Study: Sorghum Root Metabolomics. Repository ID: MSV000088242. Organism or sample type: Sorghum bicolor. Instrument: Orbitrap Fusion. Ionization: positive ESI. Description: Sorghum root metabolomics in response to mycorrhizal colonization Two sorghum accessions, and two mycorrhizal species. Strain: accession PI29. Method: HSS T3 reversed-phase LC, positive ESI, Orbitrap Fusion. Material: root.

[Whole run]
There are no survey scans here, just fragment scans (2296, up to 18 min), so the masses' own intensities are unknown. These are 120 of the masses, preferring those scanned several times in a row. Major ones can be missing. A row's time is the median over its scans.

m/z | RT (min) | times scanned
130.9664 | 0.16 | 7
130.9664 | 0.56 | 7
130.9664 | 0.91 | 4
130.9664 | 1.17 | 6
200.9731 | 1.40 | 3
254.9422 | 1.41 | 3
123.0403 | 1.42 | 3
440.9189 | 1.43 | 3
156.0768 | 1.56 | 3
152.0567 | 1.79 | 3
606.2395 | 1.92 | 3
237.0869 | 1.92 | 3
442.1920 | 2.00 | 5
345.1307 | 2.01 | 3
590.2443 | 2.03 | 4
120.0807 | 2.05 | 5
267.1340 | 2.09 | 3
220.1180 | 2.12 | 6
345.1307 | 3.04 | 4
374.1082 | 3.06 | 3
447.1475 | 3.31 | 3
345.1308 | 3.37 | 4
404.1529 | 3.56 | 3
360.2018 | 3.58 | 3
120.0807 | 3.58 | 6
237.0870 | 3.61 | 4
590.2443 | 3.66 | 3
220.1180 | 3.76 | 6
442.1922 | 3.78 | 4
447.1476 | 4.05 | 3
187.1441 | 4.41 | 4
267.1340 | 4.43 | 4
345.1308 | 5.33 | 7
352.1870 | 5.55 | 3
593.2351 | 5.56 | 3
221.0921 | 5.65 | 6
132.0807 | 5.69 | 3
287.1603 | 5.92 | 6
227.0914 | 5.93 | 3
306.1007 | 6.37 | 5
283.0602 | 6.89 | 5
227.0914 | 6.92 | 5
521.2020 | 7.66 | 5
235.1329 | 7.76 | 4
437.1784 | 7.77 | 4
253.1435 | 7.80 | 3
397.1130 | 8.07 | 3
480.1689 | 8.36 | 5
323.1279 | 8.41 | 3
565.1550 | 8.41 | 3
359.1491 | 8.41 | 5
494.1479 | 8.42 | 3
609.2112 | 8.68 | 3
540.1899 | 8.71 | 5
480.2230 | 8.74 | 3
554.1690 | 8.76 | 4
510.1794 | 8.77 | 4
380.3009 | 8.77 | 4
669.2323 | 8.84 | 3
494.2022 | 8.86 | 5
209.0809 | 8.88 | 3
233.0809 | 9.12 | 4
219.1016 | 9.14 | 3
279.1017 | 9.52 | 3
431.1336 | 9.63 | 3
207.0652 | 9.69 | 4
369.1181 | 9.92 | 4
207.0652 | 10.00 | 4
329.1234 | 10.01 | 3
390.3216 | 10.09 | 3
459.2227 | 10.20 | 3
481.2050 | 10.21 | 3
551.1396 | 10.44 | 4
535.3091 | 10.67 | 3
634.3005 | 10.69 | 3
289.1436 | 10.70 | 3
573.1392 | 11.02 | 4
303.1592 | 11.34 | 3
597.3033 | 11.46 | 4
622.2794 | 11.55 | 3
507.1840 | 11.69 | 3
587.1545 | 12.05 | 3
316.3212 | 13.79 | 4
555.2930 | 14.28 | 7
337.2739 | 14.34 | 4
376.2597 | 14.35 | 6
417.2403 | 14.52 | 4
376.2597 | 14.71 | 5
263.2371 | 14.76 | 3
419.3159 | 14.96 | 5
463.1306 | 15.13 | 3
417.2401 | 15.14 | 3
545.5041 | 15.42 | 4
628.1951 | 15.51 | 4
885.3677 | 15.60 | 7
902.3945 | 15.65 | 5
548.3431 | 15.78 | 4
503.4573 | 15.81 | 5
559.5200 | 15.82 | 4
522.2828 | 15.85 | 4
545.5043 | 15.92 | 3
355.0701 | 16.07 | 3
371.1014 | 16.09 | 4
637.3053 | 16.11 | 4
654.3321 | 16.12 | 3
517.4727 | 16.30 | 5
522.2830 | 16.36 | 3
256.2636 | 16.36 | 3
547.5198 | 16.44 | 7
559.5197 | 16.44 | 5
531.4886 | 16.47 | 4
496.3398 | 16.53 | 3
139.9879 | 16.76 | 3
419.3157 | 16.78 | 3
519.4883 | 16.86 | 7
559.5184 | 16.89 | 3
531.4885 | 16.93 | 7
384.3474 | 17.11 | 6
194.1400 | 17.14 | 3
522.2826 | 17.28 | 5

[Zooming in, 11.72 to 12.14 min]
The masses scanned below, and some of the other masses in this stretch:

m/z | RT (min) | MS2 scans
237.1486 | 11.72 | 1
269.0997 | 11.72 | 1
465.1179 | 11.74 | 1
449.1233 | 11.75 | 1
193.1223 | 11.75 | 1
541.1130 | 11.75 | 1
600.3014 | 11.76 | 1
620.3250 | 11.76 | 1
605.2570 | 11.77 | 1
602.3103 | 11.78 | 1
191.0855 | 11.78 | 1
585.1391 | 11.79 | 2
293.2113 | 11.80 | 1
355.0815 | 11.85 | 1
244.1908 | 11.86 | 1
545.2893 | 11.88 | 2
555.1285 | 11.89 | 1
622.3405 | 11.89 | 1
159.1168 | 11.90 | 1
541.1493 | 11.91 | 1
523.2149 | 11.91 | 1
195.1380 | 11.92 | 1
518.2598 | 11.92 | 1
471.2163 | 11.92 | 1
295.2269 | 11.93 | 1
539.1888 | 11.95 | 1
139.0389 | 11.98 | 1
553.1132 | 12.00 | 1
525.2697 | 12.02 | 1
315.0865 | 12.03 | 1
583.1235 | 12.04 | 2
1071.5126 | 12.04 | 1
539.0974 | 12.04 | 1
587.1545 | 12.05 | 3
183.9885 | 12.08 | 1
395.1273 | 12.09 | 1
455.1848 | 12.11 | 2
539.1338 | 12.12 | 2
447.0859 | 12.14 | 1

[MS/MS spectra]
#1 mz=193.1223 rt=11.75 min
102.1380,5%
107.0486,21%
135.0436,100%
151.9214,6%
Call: C12H17O2+; most likely C12H16O2 as [M+H]+. No structure assigned.
Ranked candidates for C12H16O2 [M+H]+:
  34% Benzyl isovalerate, CC(C)CC(=O)OCc1ccccc1
  66% other
Assigned peaks:
  107.0486 C7H7O+ (C5H10O lost)
  135.0436 C8H7O2+ (C4H10 lost)

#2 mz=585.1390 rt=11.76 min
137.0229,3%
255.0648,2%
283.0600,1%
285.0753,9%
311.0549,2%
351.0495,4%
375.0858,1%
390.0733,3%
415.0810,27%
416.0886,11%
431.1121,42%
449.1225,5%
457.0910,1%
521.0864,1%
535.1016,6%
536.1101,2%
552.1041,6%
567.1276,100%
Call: C32H25O11+; most likely C32H24O11 as [M+H]+. No structure assigned.
Assigned peaks:
  285.0753 C16H13O5+
  415.0810 C24H15O7+
  416.0886 C24H16O7+•
  431.1121 C25H19O7+
  449.1225 C25H21O8+
  535.1016 C31H19O9+
  567.1276 C32H23O10+ (H2O lost)

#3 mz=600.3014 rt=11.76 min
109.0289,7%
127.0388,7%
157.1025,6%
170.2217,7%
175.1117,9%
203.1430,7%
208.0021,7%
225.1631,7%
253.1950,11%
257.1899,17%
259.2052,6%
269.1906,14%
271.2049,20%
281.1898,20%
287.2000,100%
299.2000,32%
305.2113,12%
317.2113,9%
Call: C29H46NO12+; most likely C29H42O12 as [M+NH4]+. No structure assigned.
Assigned peaks:
  109.0289 C6H5O2+
  127.0388 C6H7O3+
  175.1117 C12H15O+
  203.1430 C14H19O+
  225.1631 C17H21+
  253.1950 C19H25+
  257.1899 C18H25O+
  259.2052 C18H27O+
  271.2049 C19H27O+
  281.1898 C20H25O+
  287.2000 C19H27O2+
  299.2000 C20H27O2+

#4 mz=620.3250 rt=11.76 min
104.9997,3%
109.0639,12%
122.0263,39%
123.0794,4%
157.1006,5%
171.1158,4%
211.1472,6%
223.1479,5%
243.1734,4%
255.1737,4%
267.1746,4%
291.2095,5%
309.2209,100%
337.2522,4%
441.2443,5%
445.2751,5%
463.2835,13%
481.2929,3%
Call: Best ion formula, uncertain: C33H50NO8S+.
Assigned peaks:
  109.0639 C7H9O+
  122.0263 C3H8NO2S+
  157.1006 C12H13+
  211.1472 C16H19+
  223.1479 C17H19+
  243.1734 C17H23O+
  255.1737 C18H23O+
  291.2095 C22H27+
  309.2209 C22H29O+
  337.2522 C24H33O+
  441.2443 C27H37O3S+
  445.2751 C27H41O3S+
  463.2835 C30H39O4+

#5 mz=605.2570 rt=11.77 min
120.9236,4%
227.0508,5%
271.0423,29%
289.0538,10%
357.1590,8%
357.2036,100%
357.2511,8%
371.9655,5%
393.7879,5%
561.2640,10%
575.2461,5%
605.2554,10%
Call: Appears at about the same time as scan 3, and together they fit one molecule, C29H42O12, as [M+NH4]+ there and [M+Na]+ here. That would make the ion C29H42NaO12+.

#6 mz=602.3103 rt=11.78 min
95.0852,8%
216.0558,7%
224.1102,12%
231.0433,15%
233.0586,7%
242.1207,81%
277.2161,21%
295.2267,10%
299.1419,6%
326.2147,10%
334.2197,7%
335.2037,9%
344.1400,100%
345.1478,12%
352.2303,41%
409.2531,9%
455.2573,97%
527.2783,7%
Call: Fragments with one fitting formula: 95.0852 C7H11+. No formula scored well. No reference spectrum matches.

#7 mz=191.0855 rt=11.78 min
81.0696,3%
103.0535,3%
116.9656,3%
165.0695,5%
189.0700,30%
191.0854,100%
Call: The ion is C15H11+.

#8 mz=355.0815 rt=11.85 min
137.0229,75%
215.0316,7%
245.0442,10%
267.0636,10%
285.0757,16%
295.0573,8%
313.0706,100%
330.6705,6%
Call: C19H15O7+; most likely C19H14O7 as [M+H]+. No structure assigned.
Assigned peaks:
  137.0229 C7H5O3+
  245.0442 C13H9O5+
  267.0636 C16H11O4+ (C3H4O3 lost)
  285.0757 C16H13O5+ (C3H2O2 lost)

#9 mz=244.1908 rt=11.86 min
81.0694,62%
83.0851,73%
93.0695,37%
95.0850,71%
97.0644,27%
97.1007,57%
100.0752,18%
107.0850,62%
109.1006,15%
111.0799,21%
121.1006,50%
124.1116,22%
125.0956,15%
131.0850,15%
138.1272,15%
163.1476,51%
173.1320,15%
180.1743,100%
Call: The ion is C13H26NO3+. Class: Fatty Acyls.
Assigned peaks:
  81.0694 C6H9+
  83.0851 C6H11+
  93.0695 C7H9+
  95.0850 C7H11+
  97.0644 C6H9O+
  97.1007 C7H13+
  100.0752 C5H10NO+
  107.0850 C8H11+
  109.1006 C8H13+
  111.0799 C7H11O+
  121.1006 C9H13+
  124.1116 C8H14N+
  125.0956 C8H13O+
  131.0850 C10H11+
  138.1272 C9H16N+
  163.1476 C12H19+
  173.1320 C13H17+
  180.1743 C12H22N+ (CH2O2 + H2O lost)

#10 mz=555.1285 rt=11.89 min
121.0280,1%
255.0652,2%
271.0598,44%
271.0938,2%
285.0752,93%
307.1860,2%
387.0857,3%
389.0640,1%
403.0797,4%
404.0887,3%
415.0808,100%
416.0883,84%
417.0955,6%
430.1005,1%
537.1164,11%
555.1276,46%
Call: Best ion formula, uncertain: C31H23O10+. A better scan would help confirm this.
Assigned peaks:
  271.0598 C15H11O5+
  285.0752 C16H13O5+
  403.0797 C23H15O7+
  415.0808 C24H15O7+
  416.0883 C24H16O7+•
  417.0955 C24H17O7+
  537.1164 C31H21O9+ (H2O lost)
  555.1276 C31H23O10+ (precursor)

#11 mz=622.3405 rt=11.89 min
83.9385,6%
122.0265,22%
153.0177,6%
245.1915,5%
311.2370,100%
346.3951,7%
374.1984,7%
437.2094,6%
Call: Best ion formula, uncertain: C33H52NO8S+.

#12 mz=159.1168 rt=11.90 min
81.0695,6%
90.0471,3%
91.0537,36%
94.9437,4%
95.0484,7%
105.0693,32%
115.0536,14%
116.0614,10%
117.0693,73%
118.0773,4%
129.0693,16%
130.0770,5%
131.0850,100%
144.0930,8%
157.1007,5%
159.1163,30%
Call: The ion is C12H15+.
Assigned peaks:
  81.0695 C6H9+ (C6H6 lost)
  91.0537 C7H7+ (C5H8 lost)
  105.0693 C8H9+ (C4H6 lost)
  115.0536 C9H7+ (C3H8 lost)
  117.0693 C9H9+ (C3H6 lost)
  129.0693 C10H9+ (C2H6 lost)
  131.0850 C10H11+ (C2H4 lost)
  159.1163 C12H15+ (precursor)

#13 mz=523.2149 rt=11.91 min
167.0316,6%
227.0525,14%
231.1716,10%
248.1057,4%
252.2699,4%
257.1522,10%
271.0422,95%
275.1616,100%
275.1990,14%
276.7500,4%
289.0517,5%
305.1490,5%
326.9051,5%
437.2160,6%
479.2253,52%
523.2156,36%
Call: Best ion formula, uncertain: C24H36NaO11+.
Assigned peaks:
  167.0316 C6H8NaO4+
  227.0525 C8H12NaO6+
  231.1716 C14H24NaO+
  257.1522 C17H21O2+
  271.0422 C9H12NaO8+
  275.1616 C15H24NaO3+
  275.1990 C18H27O2+
  289.0517 C9H14NaO9+
  437.2160 C23H33O8+ (CH3NaO3 lost)
  523.2156 C24H36NaO11+ (precursor)

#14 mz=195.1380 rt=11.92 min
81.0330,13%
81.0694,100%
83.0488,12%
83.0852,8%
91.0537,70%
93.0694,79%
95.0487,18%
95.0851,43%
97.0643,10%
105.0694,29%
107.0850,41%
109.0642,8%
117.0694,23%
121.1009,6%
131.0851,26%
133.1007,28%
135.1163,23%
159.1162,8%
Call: The ion is C12H19O2+.
Assigned peaks:
  81.0330 C5H5O+
  81.0694 C6H9+
  83.0488 C5H7O+
  83.0852 C6H11+
  91.0537 C7H7+
  93.0694 C7H9+
  95.0487 C6H7O+
  95.0851 C7H11+
  97.0643 C6H9O+ (C6H10O lost)
  105.0694 C8H9+ (C4H10O2 lost)
  107.0850 C8H11+ (C4H8O2 lost)
  109.0642 C7H9O+ (C5H10O lost)
  117.0694 C9H9+
  121.1009 C9H13+ (C3H6O2 lost)
  131.0851 C10H11+
  133.1007 C10H13+ (C2H6O2 lost)
  135.1163 C10H15+ (C2H4O2 lost)
  159.1162 C12H15+ (2 H2O lost)

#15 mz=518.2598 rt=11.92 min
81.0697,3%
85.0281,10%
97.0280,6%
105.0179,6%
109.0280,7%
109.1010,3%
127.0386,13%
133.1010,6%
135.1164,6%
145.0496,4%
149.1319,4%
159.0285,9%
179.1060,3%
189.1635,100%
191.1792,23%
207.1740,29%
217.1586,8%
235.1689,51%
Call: C24H40NO11+; most likely C24H36O11 as [M+NH4]+. No structure assigned.
Assigned peaks:
  85.0281 C4H5O2+
  97.0280 C5H5O2+
  105.0179 C3H5O4+
  109.0280 C6H5O2+
  127.0386 C6H7O3+
  133.1010 C10H13+
  135.1164 C10H15+
  159.0285 C6H7O5+
  189.1635 C14H21+
  191.1792 C14H23+
  207.1740 C14H23O+
  217.1586 C15H21O+
  235.1689 C15H23O2+

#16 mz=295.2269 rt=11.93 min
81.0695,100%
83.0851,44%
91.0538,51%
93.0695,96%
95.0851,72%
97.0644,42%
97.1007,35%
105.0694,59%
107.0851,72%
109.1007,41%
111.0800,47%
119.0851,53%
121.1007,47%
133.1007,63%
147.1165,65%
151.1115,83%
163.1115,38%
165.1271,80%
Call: The ion is C18H31O3+.
Assigned peaks:
  81.0695 C6H9+
  83.0851 C6H11+
  91.0538 C7H7+
  93.0695 C7H9+
  95.0851 C7H11+
  97.0644 C6H9O+
  97.1007 C7H13+
  105.0694 C8H9+
  107.0851 C8H11+
  109.1007 C8H13+
  111.0800 C7H11O+
  119.0851 C9H11+
  121.1007 C9H13+
  133.1007 C10H13+
  147.1165 C11H15+
  151.1115 C10H15O+
  163.1115 C11H15O+
  165.1271 C11H17O+

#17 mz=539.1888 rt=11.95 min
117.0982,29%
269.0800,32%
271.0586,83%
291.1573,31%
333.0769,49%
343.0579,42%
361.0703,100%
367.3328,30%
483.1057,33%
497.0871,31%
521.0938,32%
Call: Comes out with scan 15, and the two masses fit one molecule, C24H36O11, as [M+NH4]+ there and [M+K]+ here. So this ion is probably C24H36KO11+.

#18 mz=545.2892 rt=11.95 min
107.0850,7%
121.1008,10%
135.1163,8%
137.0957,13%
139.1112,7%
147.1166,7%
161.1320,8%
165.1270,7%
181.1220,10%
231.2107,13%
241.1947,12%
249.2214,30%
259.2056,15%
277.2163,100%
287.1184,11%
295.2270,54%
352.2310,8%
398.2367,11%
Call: Best ion formula, uncertain: C26H45N2O8S+.

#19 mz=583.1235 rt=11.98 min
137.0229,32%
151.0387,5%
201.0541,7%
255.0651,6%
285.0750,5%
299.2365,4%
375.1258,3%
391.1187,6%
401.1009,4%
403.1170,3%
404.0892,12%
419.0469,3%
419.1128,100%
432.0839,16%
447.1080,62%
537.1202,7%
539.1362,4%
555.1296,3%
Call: Best ion formula, uncertain: C32H23O11+.

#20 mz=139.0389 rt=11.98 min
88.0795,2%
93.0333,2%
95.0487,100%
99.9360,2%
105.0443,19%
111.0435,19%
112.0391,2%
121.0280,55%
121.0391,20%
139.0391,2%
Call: C7H7O3+; most likely C7H6O3 as [M+H]+. No structure assigned. Class: Benzene and substituted derivatives.
Ranked candidates for C7H6O3 [M+H]+:
  20% 4-Hydroxybenzoic acid, O=C(O)c1ccc(O)cc1
  12% 3-hydroxybenzoic acid, O=C(O)c1cccc(O)c1
  3% Salicylic acid, O=C(O)c1ccccc1O
  65% other
Assigned peaks:
  95.0487 C6H7O+ (CO2 lost)
  111.0435 C6H7O2+ (CO lost)
  121.0280 C7H5O2+ (H2O lost)
  139.0391 C7H7O3+ (precursor)

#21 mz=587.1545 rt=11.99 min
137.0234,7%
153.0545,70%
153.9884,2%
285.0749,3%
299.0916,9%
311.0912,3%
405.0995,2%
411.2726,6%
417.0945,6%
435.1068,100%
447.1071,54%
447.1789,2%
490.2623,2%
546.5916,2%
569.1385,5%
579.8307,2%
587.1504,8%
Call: Best ion formula, uncertain: C32H27O11+. A better scan would help confirm this.
Assigned peaks:
  137.0234 C7H5O3+
  153.0545 C8H9O3+
  417.0945 C24H17O7+
  435.1068 C24H19O8+
  447.1071 C25H19O8+
  587.1504 C32H27O11+ (precursor)

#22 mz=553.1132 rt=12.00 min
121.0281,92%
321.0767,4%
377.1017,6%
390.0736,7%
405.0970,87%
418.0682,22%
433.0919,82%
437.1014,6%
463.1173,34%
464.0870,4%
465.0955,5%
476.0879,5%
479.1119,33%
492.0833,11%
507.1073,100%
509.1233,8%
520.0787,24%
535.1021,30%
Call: C31H21O10+; most likely C31H20O10 as [M+H]+. No structure assigned.

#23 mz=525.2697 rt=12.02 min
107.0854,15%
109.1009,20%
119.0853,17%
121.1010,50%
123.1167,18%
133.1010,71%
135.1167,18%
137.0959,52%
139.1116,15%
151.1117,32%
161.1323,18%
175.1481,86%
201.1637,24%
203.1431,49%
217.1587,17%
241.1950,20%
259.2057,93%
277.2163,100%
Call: The ion is C27H41O10+.
Assigned peaks:
  107.0854 C8H11+
  109.1009 C8H13+
  119.0853 C9H11+
  121.1010 C9H13+
  123.1167 C9H15+
  133.1010 C10H13+
  135.1167 C10H15+
  137.0959 C9H13O+
  139.1116 C9H15O+
  151.1117 C10H15O+
  161.1323 C12H17+
  175.1481 C13H19+
  201.1637 C15H21+
  203.1431 C14H19O+
  217.1587 C15H21O+
  241.1950 C18H25+
  259.2057 C18H27O+

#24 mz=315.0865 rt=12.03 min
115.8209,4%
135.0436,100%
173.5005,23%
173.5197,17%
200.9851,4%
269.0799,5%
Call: C17H15O6+; most likely C17H14O6 as [M+H]+. No structure assigned.
Ranked candidates for C17H14O6 [M+H]+:
  11% Cc1cccc(C(=O)OCC(=O)c2ccc3c(c2)OCO3)c1O
  89% other
Assigned peaks:
  135.0436 C8H7O2+
  269.0799 C16H13O4+ (CH2O2 lost)

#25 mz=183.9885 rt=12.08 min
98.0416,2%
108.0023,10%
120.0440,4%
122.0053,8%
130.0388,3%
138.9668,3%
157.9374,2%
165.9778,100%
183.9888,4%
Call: Tentatively 2-hydroxysulfanyl-1,3-benzothiazole, OSc1nc2ccccc2s1 (C7H5NOS2, [M+H]+).
Ranked candidates for C7H5NOS2 [M+H]+:
  58% 2-hydroxysulfanyl-1,3-benzothiazole, OSc1nc2ccccc2s1
  42% other
Assigned peaks:
  108.0023 C6H4S+•
  122.0053 C6H4NS+ (CH2OS lost)
  165.9778 C7H4NS2+ (H2O lost)
  183.9888 C7H6NOS2+ (precursor)

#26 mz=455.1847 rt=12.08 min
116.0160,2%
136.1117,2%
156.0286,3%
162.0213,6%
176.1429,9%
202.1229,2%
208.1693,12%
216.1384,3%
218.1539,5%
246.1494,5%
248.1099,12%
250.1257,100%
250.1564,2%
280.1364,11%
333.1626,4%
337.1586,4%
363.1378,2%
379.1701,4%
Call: Best ion formula, uncertain: C21H31N2O7S+.
Ranked candidates for C21H30N2O7S [M+H]+:
  48% CCc1cccc(C)c1N(C(=O)CSCC(NC(=O)CC(=O)O)C(=O)O)C(C)COC
  52% other
Assigned peaks:
  162.0213 C5H8NO3S+
  176.1429 C12H18N+
  208.1693 C13H22NO+
  218.1539 C14H20NO+
  248.1099 C14H18NOS+
  250.1257 C14H20NOS+
  280.1364 C15H22NO2S+
  333.1626 C18H25N2O2S+

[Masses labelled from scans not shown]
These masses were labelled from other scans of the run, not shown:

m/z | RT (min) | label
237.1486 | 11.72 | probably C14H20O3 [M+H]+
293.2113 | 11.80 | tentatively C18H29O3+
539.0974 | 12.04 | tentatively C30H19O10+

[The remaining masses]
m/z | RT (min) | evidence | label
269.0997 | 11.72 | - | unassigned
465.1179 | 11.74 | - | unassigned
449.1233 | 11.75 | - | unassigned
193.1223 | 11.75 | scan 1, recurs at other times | probably C12H16O2 [M+H]+ (perhaps background, or a peak's tail)
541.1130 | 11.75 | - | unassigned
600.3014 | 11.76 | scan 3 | probably C29H42O12 [M+NH4]+
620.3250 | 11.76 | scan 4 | tentatively C33H50NO8S+
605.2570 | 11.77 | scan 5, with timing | probably [M+Na]+ of the molecule that gives 600.3014 (C29H42O12)
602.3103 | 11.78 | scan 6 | unassigned
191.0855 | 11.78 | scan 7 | probably C15H11+
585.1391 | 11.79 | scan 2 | probably C32H24O11 [M+H]+
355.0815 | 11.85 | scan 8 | probably C19H14O7 [M+H]+
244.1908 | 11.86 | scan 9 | C13H26NO3+
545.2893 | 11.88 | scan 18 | tentatively C26H45N2O8S+
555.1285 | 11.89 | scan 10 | tentatively C31H23O10+
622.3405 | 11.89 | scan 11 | tentatively C33H52NO8S+
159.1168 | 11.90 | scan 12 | C12H15+
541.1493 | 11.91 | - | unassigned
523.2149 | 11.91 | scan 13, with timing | probably [M+Na]+ of the molecule that gives 518.2598 (C24H36O11)
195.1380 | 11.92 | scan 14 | C12H19O2+
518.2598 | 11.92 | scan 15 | probably C24H36O11 [M+NH4]+
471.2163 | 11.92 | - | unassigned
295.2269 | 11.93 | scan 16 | C18H31O3+
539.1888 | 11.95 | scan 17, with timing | probably [M+K]+ of the molecule that gives 518.2598 (C24H36O11)
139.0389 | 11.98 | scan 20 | probably C7H6O3 [M+H]+
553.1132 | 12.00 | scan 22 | probably C31H20O10 [M+H]+
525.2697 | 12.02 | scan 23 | C27H41O10+
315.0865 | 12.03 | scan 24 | probably C17H14O6 [M+H]+
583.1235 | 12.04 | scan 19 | tentatively C32H23O11+
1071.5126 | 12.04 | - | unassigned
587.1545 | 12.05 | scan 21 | tentatively C32H27O11+
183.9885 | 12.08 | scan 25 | tentatively 2-hydroxysulfanyl-1,3-benzothiazole, C7H5NOS2 [M+H]+, usually a lab contaminant
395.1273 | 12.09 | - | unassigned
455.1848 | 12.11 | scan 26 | tentatively C21H31N2O7S+
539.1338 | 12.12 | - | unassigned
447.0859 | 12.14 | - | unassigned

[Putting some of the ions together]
- At 11.76 min, 2 masses probably come from one molecule, C29H42O12: 600.3014 [M+NH4]+ and 605.2570 [M+Na]+.
- At 11.92 min, 3 masses probably come from one molecule, C24H36O11: 518.2598 [M+NH4]+, 523.2149 [M+Na]+ and 539.1888 [M+K]+.